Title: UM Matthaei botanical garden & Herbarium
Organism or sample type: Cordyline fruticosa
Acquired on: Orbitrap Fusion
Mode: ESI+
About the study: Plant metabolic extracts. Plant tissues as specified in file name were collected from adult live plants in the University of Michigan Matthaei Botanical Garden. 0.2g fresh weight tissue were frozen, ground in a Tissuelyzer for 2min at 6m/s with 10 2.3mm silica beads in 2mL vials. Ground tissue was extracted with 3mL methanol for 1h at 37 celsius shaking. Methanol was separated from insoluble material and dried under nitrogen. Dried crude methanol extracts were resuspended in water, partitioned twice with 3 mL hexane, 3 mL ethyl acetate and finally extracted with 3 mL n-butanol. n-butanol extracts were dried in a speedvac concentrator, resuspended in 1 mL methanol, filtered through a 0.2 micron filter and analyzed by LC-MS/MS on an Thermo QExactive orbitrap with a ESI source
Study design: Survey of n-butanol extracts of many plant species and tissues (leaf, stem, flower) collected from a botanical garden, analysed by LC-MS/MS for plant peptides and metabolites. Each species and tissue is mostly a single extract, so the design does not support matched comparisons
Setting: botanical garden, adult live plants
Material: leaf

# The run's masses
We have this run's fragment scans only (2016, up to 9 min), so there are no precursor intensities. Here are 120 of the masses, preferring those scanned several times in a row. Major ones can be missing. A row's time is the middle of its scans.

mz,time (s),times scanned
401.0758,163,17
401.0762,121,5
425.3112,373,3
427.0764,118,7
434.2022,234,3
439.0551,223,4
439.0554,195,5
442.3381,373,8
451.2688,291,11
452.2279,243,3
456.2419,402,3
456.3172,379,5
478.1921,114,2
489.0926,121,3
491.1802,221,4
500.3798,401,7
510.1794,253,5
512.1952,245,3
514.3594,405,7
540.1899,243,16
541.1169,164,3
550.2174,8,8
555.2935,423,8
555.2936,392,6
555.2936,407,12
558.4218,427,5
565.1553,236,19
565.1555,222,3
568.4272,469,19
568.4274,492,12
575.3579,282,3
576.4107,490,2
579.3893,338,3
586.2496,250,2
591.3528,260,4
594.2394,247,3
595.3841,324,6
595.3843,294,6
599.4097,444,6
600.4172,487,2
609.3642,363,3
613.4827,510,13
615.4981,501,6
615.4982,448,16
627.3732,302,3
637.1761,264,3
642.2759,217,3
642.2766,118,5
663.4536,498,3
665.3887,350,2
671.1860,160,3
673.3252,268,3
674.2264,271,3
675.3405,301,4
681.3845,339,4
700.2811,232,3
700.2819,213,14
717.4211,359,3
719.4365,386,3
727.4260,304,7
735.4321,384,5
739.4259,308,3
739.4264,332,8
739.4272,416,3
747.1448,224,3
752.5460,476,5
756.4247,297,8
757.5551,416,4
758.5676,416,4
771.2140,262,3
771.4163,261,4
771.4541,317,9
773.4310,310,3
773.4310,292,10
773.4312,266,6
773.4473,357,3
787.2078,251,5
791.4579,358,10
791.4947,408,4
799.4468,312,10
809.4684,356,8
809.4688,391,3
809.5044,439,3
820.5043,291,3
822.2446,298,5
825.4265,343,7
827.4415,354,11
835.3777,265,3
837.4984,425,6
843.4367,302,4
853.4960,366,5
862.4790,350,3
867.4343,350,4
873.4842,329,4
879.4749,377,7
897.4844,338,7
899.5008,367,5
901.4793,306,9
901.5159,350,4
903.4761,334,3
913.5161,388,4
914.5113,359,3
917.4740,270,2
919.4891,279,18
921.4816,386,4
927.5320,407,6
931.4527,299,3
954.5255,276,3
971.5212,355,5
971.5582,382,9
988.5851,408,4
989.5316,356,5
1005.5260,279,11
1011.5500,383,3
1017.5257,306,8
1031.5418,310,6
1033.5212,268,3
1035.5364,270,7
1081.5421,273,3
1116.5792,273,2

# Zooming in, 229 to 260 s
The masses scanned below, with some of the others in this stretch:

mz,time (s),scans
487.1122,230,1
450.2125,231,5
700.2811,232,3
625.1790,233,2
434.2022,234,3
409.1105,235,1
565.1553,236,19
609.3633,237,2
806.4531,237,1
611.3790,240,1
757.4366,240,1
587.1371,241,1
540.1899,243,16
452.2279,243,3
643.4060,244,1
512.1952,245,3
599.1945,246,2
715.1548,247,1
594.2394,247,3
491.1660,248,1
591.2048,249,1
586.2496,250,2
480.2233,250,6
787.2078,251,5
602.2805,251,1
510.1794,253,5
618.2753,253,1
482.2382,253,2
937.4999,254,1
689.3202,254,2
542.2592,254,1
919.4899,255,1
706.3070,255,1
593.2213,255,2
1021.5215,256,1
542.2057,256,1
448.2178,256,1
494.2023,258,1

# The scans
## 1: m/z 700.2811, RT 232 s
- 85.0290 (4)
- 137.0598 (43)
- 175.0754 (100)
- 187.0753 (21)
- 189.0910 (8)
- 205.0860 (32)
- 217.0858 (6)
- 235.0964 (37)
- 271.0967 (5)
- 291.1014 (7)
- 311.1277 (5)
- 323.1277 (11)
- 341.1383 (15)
Level 2: Pinoresinol diglucoside | C32H42O16 | [M+NH4]+ | COc1cc(C2OCC3C(c4ccc(OC5OC(CO)C(O)C(O)C5O)c(OC)c4)OCC23)ccc1OC1OC(CO)C(O)C(O)C1O Regioisomers cannot be ruled out by MS2. Belongs to Lignan glycosides.
Peak assignments:
- 85.0290 = C4H5O2+
- 137.0598 = C8H9O2+
- 175.0754 = C11H11O2+
- 187.0753 = C12H11O2+
- 189.0910 = C12H13O2+
- 205.0860 = C12H13O3+
- 217.0858 = C13H13O3+
- 235.0964 = C13H15O4+
- 271.0967 = C16H15O4+
- 291.1014 = C19H15O3+
- 311.1277 = C19H19O4+
- 323.1277 = C20H19O4+
- 341.1383 = C20H21O5+

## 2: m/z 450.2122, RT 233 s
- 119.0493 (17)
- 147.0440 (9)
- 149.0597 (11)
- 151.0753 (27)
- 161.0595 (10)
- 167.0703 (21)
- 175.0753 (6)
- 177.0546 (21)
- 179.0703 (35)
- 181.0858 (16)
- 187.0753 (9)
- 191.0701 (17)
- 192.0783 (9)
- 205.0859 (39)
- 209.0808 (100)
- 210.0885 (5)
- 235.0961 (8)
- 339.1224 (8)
The ion is C23H32NO8+.
Peak assignments:
- 119.0493 = C8H7O+
- 147.0440 = C9H7O2+
- 149.0597 = C9H9O2+
- 151.0753 = C9H11O2+
- 161.0595 = C10H9O2+
- 167.0703 = C9H11O3+
- 175.0753 = C11H11O2+
- 177.0546 = C10H9O3+
- 179.0703 = C10H11O3+
- 181.0858 = C10H13O3+
- 187.0753 = C12H11O2+
- 191.0701 = C11H11O3+
- 205.0859 = C12H13O3+
- 209.0808 = C11H13O4+
- 235.0961 = C13H15O4+
- 339.1224 = C20H19O5+

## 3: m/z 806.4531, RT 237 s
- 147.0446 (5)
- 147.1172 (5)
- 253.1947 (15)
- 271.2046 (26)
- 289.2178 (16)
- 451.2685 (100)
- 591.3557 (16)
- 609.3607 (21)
Likely formula C39H64O16 ([M+NH4]+, ion C39H68NO16+). Likely class: Steroids and steroid derivatives.
Peak assignments:
- 147.0446 = C9H7O2+
- 147.1172 = C11H15+
- 253.1947 = C19H25+
- 271.2046 = C19H27O+
- 289.2178 = C19H29O2+
- 451.2685 = C25H39O7+
- 609.3607 = C33H53O10+

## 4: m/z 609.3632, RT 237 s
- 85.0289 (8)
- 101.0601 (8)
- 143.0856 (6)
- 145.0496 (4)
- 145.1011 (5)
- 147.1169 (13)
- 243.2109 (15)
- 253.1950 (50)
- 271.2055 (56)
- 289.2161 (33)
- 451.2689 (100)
Likely formula C33H52O10 ([M+H]+, ion C33H53O10+). Likely class: Steroids and steroid derivatives.
Peak assignments:
- 85.0289 = C4H5O2+
- 101.0601 = C5H9O2+
- 143.0856 = C11H11+
- 145.0496 = C6H9O4+
- 145.1011 = C11H13+
- 147.1169 = C11H15+
- 243.2109 = C18H27+
- 253.1950 = C19H25+
- 271.2055 = C19H27O+
- 289.2161 = C19H29O2+
- 451.2689 = C25H39O7+

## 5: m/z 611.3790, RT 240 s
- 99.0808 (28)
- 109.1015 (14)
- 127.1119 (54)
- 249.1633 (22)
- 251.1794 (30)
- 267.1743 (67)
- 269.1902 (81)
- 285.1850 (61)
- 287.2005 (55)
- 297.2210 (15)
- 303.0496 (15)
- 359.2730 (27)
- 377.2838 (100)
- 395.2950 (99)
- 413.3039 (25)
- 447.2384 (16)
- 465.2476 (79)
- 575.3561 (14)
Likely formula C33H54O10 ([M+H]+, ion C33H55O10+). Likely class: Steroids and steroid derivatives.
Peak assignments:
- 99.0808 = C6H11O+
- 109.1015 = C8H13+
- 127.1119 = C8H15O+
- 249.1633 = C19H21+
- 251.1794 = C19H23+
- 267.1743 = C19H23O+
- 269.1902 = C19H25O+
- 285.1850 = C19H25O2+
- 287.2005 = C19H27O2+
- 297.2210 = C21H29O+
- 303.0496 = C15H11O7+
- 413.3039 = C27H41O3+
- 465.2476 = C25H37O8+
- 575.3561 = C33H51O8+ loss of 2 H2O

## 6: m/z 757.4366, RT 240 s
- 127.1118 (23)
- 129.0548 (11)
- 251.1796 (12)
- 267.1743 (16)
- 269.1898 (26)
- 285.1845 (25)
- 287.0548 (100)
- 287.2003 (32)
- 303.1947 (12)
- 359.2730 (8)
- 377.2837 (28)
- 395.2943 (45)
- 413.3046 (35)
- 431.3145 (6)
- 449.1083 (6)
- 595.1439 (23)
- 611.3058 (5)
Ion formula probably C39H65O14+. Likely class: Steroids and steroid derivatives.
Candidates for C39H64O14 [M+H]+, with the chance of each:
- CC(C)CC(=O)CC(C)C1C(OC2OC(CO)C(O)C(O)C2O)CC2C3C(=O)CC4CC(O)CC(OC5OC(C)C(O)C(O)C5O)C4(C)C3CCC21C: 0.12
- other: 0.88
Peak assignments:
- 127.1118 = C8H15O+
- 129.0548 = C6H9O3+
- 251.1796 = C19H23+
- 267.1743 = C19H23O+
- 269.1898 = C19H25O+
- 285.1845 = C19H25O2+
- 287.0548 = C15H11O6+
- 287.2003 = C19H27O2+
- 303.1947 = C19H27O3+
- 359.2730 = C27H35+
- 377.2837 = C27H37O+
- 395.2943 = C27H39O2+
- 413.3046 = C27H41O3+
- 431.3145 = C27H43O4+
- 611.3058 = C31H47O12+

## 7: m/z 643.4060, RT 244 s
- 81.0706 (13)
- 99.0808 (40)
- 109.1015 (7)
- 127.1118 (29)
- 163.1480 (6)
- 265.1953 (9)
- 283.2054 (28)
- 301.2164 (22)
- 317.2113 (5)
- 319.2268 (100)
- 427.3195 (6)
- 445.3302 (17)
Formula candidates: C34H59O11+, score 0.71. The first would be C34H58O11 as [M+H]+. If C34H59O11+: fragment formulas: 445.3302 C28H45O4+, 319.2268 C20H31O3+, 317.2113 C20H29O3+, 301.2164 C20H29O2+, 283.2054 C20H27O+, 265.1953 C20H25+, 163.1480 C12H19+, 127.1118 C8H15O+, 109.1015 C8H13+, 99.0808 C6H11O+, 81.0706 C6H9+. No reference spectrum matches.

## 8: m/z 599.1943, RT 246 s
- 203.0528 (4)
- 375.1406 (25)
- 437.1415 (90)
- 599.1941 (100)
Likely formula C25H36O15 ([M+Na]+, ion C25H36NaO15+).
Candidates for C25H36O15 [M+Na]+, with the chance of each:
- CC(CC(=O)O)(CC(=O)OCC1OC(OCc2ccccc2)C(O)C(O)C1O)OC1OC(CO)C(O)C(O)C1O (in silico): 0.15
- other: 0.85
Peak assignments:
- 203.0528 = C6H12NaO6+
- 375.1406 = C18H24NaO7+
- 437.1415 = C19H26NaO10+
- 599.1941 = C25H36NaO15+ precursor

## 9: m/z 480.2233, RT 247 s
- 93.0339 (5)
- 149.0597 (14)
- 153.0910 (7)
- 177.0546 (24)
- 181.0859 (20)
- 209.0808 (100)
Likely formula C24H30O9 ([M+NH4]+, ion C24H34NO9+).
Peak assignments:
- 93.0339 = C6H5O+
- 149.0597 = C9H9O2+
- 153.0910 = C9H13O2+
- 177.0546 = C10H9O3+
- 181.0859 = C10H13O3+
- 209.0808 = C11H13O4+

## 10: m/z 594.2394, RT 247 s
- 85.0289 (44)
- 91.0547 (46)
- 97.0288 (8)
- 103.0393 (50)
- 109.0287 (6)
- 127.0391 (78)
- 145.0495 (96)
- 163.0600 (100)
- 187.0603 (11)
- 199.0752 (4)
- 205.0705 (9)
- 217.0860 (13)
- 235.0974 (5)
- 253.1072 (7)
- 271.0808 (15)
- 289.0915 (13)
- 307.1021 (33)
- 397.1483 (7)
Comes out with scan 8, and the two masses fit one molecule, C25H36O15, as [M+Na]+ there and [M+NH4]+ here. So this ion is probably C25H40NO15+.
Peak assignments:
- 85.0289 = C4H5O2+
- 91.0547 = C7H7+
- 97.0288 = C5H5O2+
- 103.0393 = C4H7O3+
- 109.0287 = C6H5O2+
- 145.0495 = C6H9O4+
- 163.0600 = C6H11O5+
- 187.0603 = C8H11O5+
- 199.0752 = C13H11O2+
- 205.0705 = C8H13O6+
- 217.0860 = C13H13O3+
- 235.0974 = C13H15O4+
- 253.1072 = C13H17O5+
- 271.0808 = C12H15O7+
- 289.0915 = C12H17O8+
- 307.1021 = C12H19O9+
- 397.1483 = C19H25O9+

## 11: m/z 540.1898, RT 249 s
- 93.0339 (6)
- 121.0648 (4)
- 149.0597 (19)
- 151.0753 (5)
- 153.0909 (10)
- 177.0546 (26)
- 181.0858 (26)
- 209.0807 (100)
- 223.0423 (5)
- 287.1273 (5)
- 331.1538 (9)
By mass alone: 93.0339 C6H5O+. Formula candidates: C21H34NO15+, score 0.21. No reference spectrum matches.

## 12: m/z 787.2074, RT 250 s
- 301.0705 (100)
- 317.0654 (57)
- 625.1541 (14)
Likely formula C37H39O19 ([M]+, ion C37H39O19+). Likely class: Flavonoids.
Candidates for C37H39O19 [M]+, with the chance of each:
- Petunidin 3-(6''-p-coumarylglucoside)-5-glucoside, COc1cc(-c2[o+]c3cc(O)cc(OC4OC(CO)C(O)C(O)C4O)c3cc2OC2OC(COC(=O)C=Cc3ccc(O)cc3)C(O)C(O)C2O)cc(O)c1O: 0.16
- COc1cc(-c2[o+]c3cc(O)cc(OC4OC(CO)C(O)C(O)C4O)c3cc2OC2OC(COC(=O)C=Cc3ccc(O)c(O)c3)C(O)C(O)C2O)ccc1O (in silico): 0.07
- other: 0.77
Peak assignments:
- 301.0705 = C16H13O6+
- 317.0654 = C16H13O7+
- 625.1541 = C31H29O14+

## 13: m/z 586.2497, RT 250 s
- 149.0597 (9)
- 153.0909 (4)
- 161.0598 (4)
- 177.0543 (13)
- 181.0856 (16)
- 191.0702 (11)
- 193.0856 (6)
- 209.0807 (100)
[M+NH4]+ of C27H36O13; a weak lead is Citrusin B, COc1cc(C(O)C(CO)Oc2c(OC)cc(C=CCO)cc2OC)ccc1OC1OC(CO)C(O)C(O)C1O or something close to it.
Candidates for C27H36O13 [M+NH4]+, with the chance of each:
- Citrusin B, COc1cc(C(O)C(CO)Oc2c(OC)cc(C=CCO)cc2OC)ccc1OC1OC(CO)C(O)C(O)C1O: 0.30
- Guaiacylglycerol beta-sinapyl ether 7-O-glucoside, COc1cc(C(OC2OC(CO)C(O)C(O)C2O)C(CO)Oc2c(OC)cc(C=CCO)cc2OC)ccc1O: 0.11
- COc1cc(C(O)C(CO)Oc2c(OC)cc(C=CCOC3OC(CO)C(O)C(O)C3O)cc2OC)ccc1O: 0.03
- other: 0.56
Peak assignments:
- 149.0597 = C9H9O2+
- 153.0909 = C9H13O2+
- 161.0598 = C10H9O2+
- 177.0543 = C10H9O3+
- 181.0856 = C10H13O3+
- 191.0702 = C11H11O3+
- 193.0856 = C11H13O3+
- 209.0807 = C11H13O4+

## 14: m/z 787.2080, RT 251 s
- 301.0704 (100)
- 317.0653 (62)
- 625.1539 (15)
Likely formula C37H39O19 ([M]+, ion C37H39O19+). Likely class: Flavonoids.
Candidates for C37H39O19 [M]+, with the chance of each:
- Petunidin 3-(6''-p-coumarylglucoside)-5-glucoside, COc1cc(-c2[o+]c3cc(O)cc(OC4OC(CO)C(O)C(O)C4O)c3cc2OC2OC(COC(=O)C=Cc3ccc(O)cc3)C(O)C(O)C2O)cc(O)c1O: 0.16
- COc1cc(-c2[o+]c3cc(O)cc(OC4OC(CO)C(O)C(O)C4O)c3cc2OC2OC(COC(=O)C=Cc3ccc(O)c(O)c3)C(O)C(O)C2O)ccc1O (in silico): 0.07
- other: 0.77
Peak assignments:
- 301.0704 = C16H13O6+
- 317.0653 = C16H13O7+
- 625.1539 = C31H29O14+

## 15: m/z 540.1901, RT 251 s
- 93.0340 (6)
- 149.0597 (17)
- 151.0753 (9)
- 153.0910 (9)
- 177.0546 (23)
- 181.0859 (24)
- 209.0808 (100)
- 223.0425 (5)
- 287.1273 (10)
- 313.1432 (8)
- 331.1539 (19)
By mass alone: 93.0340 C6H5O+. Formula candidates: C21H34NO15+, score 0.43. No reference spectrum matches.

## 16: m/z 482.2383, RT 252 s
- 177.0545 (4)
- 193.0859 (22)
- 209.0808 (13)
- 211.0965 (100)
Likely formula C24H32O9 ([M+NH4]+, ion C24H36NO9+).
Peak assignments:
- 177.0545 = C10H9O3+
- 193.0859 = C11H13O3+
- 209.0808 = C11H13O4+
- 211.0965 = C11H15O4+

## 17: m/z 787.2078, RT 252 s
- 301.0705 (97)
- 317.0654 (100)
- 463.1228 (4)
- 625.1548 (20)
Likely formula C37H39O19 ([M]+, ion C37H39O19+). Likely class: Flavonoids.
Candidates for C37H39O19 [M]+, with the chance of each:
- Petunidin 3-(6''-p-coumarylglucoside)-5-glucoside, COc1cc(-c2[o+]c3cc(O)cc(OC4OC(CO)C(O)C(O)C4O)c3cc2OC2OC(COC(=O)C=Cc3ccc(O)cc3)C(O)C(O)C2O)cc(O)c1O: 0.16
- COc1cc(-c2[o+]c3cc(O)cc(OC4OC(CO)C(O)C(O)C4O)c3cc2OC2OC(COC(=O)C=Cc3ccc(O)c(O)c3)C(O)C(O)C2O)ccc1O (in silico): 0.07
- other: 0.77
Peak assignments:
- 301.0705 = C16H13O6+
- 317.0654 = C16H13O7+
- 463.1228 = C22H23O11+
- 625.1548 = C31H29O14+

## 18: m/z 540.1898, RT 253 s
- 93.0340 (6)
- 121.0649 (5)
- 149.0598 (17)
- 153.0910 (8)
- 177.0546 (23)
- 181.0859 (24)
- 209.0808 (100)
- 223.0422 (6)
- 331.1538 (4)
Ion formula probably C25H34NO10S+. This ion alone may not settle the call.
Peak assignments:
- 93.0340 = C6H5O+
- 121.0649 = C8H9O+
- 149.0598 = C9H9O2+
- 153.0910 = C9H13O2+
- 177.0546 = C10H9O3+
- 181.0859 = C10H13O3+
- 209.0808 = C11H13O4+
- 223.0422 = C11H11O3S+
- 331.1538 = C19H23O5+

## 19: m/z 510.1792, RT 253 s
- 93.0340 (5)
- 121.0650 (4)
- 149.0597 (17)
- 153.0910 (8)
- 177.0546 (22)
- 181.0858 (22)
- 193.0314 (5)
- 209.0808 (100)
Ion formula probably C24H32NO9S+. This scan alone may not settle the call.
Peak assignments:
- 93.0340 = C6H5O+
- 121.0650 = C8H9O+
- 149.0597 = C9H9O2+
- 153.0910 = C9H13O2+
- 177.0546 = C10H9O3+
- 181.0858 = C10H13O3+
- 193.0314 = C10H9O2S+
- 209.0808 = C11H13O4+

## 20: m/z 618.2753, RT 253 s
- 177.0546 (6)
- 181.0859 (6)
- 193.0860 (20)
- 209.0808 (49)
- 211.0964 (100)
Likely formula C28H40O14 ([M+NH4]+, ion C28H44NO14+). Likely class: Lignan glycosides.
Candidates for C28H40O14 [M+NH4]+, with the chance of each:
- COc1cc(C(OC2OC(CO)C(O)C(O)C2O)C(CO)Oc2c(OC)cc(CCCO)cc2OC)cc(OC)c1O (in silico): 0.06
- COc1cc(CCCO)cc(OC)c1OC(CO)C(O)c1cc(OC)c(OC2OC(CO)C(O)C(O)C2O)c(OC)c1 (in silico): 0.04
- COc1cc(C(O)C(COC2OC(CO)C(O)C(O)C2O)Oc2c(OC)cc(CCCO)cc2OC)cc(OC)c1O (in silico): 0.03
- other: 0.87
Peak assignments:
- 177.0546 = C10H9O3+
- 181.0859 = C10H13O3+
- 193.0860 = C11H13O3+
- 209.0808 = C11H13O4+
- 211.0964 = C11H15O4+

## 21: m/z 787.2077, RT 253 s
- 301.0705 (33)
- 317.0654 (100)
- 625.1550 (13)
[M]+ of C37H39O19; a weak lead is Petunidin 3-(6''-p-coumarylglucoside)-5-glucoside, COc1cc(-c2[o+]c3cc(O)cc(OC4OC(CO)C(O)C(O)C4O)c3cc2OC2OC(COC(=O)C=Cc3ccc(O)cc3)C(O)C(O)C2O)cc(O)c1O or something close to it. Likely class: Flavonoids.
Candidates for C37H39O19 [M]+, with the chance of each:
- Petunidin 3-(6''-p-coumarylglucoside)-5-glucoside, COc1cc(-c2[o+]c3cc(O)cc(OC4OC(CO)C(O)C(O)C4O)c3cc2OC2OC(COC(=O)C=Cc3ccc(O)cc3)C(O)C(O)C2O)cc(O)c1O: 0.29
- COc1cc(-c2[o+]c3cc(O)cc(OC4OC(CO)C(O)C(O)C4O)c3cc2OC2OC(CO)C(OC(=O)C=Cc3ccc(O)cc3)C(O)C2O)cc(O)c1O: 0.07
- other: 0.64
Peak assignments:
- 301.0705 = C16H13O6+
- 317.0654 = C16H13O7+
- 625.1550 = C31H29O14+

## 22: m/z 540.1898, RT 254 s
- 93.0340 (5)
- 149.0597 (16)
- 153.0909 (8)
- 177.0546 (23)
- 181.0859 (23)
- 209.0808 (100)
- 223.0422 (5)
Ion formula probably C25H34NO10S+. This ion alone may not settle the call.
Peak assignments:
- 93.0340 = C6H5O+
- 149.0597 = C9H9O2+
- 153.0909 = C9H13O2+
- 177.0546 = C10H9O3+
- 181.0859 = C10H13O3+
- 209.0808 = C11H13O4+
- 223.0422 = C11H11O3S+

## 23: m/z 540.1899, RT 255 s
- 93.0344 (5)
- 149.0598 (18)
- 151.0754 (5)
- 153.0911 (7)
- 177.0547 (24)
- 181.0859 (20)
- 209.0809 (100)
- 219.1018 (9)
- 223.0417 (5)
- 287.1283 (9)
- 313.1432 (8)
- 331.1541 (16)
Formula candidates: C21H34NO15+, score 0.42. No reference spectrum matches.

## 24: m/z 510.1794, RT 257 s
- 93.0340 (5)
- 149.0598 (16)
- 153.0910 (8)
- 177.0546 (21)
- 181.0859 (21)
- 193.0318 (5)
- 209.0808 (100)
Ion formula probably C24H32NO9S+. This scan alone may not settle the call.
Peak assignments:
- 93.0340 = C6H5O+
- 149.0598 = C9H9O2+
- 153.0910 = C9H13O2+
- 177.0546 = C10H9O3+
- 181.0859 = C10H13O3+
- 193.0318 = C10H9O2S+
- 209.0808 = C11H13O4+

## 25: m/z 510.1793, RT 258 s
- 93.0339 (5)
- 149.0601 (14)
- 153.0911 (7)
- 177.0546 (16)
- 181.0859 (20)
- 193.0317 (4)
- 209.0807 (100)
Ion formula probably C24H32NO9S+. This scan alone may not settle the call.
Peak assignments:
- 93.0339 = C6H5O+
- 149.0601 = C9H9O2+
- 153.0911 = C9H13O2+
- 177.0546 = C10H9O3+
- 181.0859 = C10H13O3+
- 193.0317 = C10H9O2S+
- 209.0807 = C11H13O4+

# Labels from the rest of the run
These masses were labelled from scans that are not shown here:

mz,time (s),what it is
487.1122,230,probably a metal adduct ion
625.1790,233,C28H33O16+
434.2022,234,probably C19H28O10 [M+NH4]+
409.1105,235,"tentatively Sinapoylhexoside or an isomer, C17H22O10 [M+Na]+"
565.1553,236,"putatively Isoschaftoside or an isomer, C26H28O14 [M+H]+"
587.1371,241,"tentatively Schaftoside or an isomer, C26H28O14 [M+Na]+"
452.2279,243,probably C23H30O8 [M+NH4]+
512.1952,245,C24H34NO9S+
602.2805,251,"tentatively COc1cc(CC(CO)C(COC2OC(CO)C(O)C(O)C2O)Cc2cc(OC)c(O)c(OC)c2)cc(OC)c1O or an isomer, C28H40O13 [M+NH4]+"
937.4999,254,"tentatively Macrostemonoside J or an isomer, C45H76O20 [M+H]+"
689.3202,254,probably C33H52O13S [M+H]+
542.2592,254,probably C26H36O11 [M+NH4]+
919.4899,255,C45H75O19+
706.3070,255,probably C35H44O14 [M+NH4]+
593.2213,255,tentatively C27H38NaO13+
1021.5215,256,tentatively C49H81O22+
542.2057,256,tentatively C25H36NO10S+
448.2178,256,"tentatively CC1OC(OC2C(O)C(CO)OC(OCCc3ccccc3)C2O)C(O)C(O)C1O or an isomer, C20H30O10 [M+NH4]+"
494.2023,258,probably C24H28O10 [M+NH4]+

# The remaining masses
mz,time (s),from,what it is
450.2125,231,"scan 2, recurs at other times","C23H32NO8+ (perhaps background, or a peak's tail)"
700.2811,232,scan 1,"putatively Pinoresinol diglucoside or an isomer, C32H42O16 [M+NH4]+"
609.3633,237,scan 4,probably C33H52O10 [M+H]+
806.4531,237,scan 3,probably C39H64O16 [M+NH4]+
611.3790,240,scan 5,probably C33H54O10 [M+H]+
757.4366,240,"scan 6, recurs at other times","tentatively C39H65O14+ (perhaps background, or a peak's tail)"
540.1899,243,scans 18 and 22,tentatively C25H34NO10S+
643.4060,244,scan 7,unlabelled
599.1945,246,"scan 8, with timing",probably [M+Na]+ of the molecule that gives 594.2394 (C25H36O15)
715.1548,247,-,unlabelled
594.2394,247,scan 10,probably C25H36O15 [M+NH4]+
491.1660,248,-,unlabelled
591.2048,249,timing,probably [M+Na]+ of the molecule that gives 586.2496 (tentatively Citrusin B or an isomer)
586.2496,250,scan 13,"tentatively Citrusin B or an isomer, C27H36O13 [M+NH4]+"
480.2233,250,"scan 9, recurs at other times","probably C24H30O9 [M+NH4]+ (perhaps background, or a peak's tail)"
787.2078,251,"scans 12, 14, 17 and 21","tentatively Petunidin 3-(6''-p-coumarylglucoside)-5-glucoside or an isomer, C37H39O19 [M]+"
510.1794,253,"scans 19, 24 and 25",tentatively C24H32NO9S+
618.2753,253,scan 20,probably C28H40O14 [M+NH4]+
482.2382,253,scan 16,probably C24H32O9 [M+NH4]+

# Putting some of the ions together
- At 247 s, 2 masses probably come from one molecule, C25H36O15: 594.2394 [M+NH4]+ and 599.1945 [M+Na]+.
- At 250 s, 2 masses probably come from one molecule, tentatively Citrusin B or an isomer (C27H36O13): 586.2496 [M+NH4]+ and 591.2048 [M+Na]+.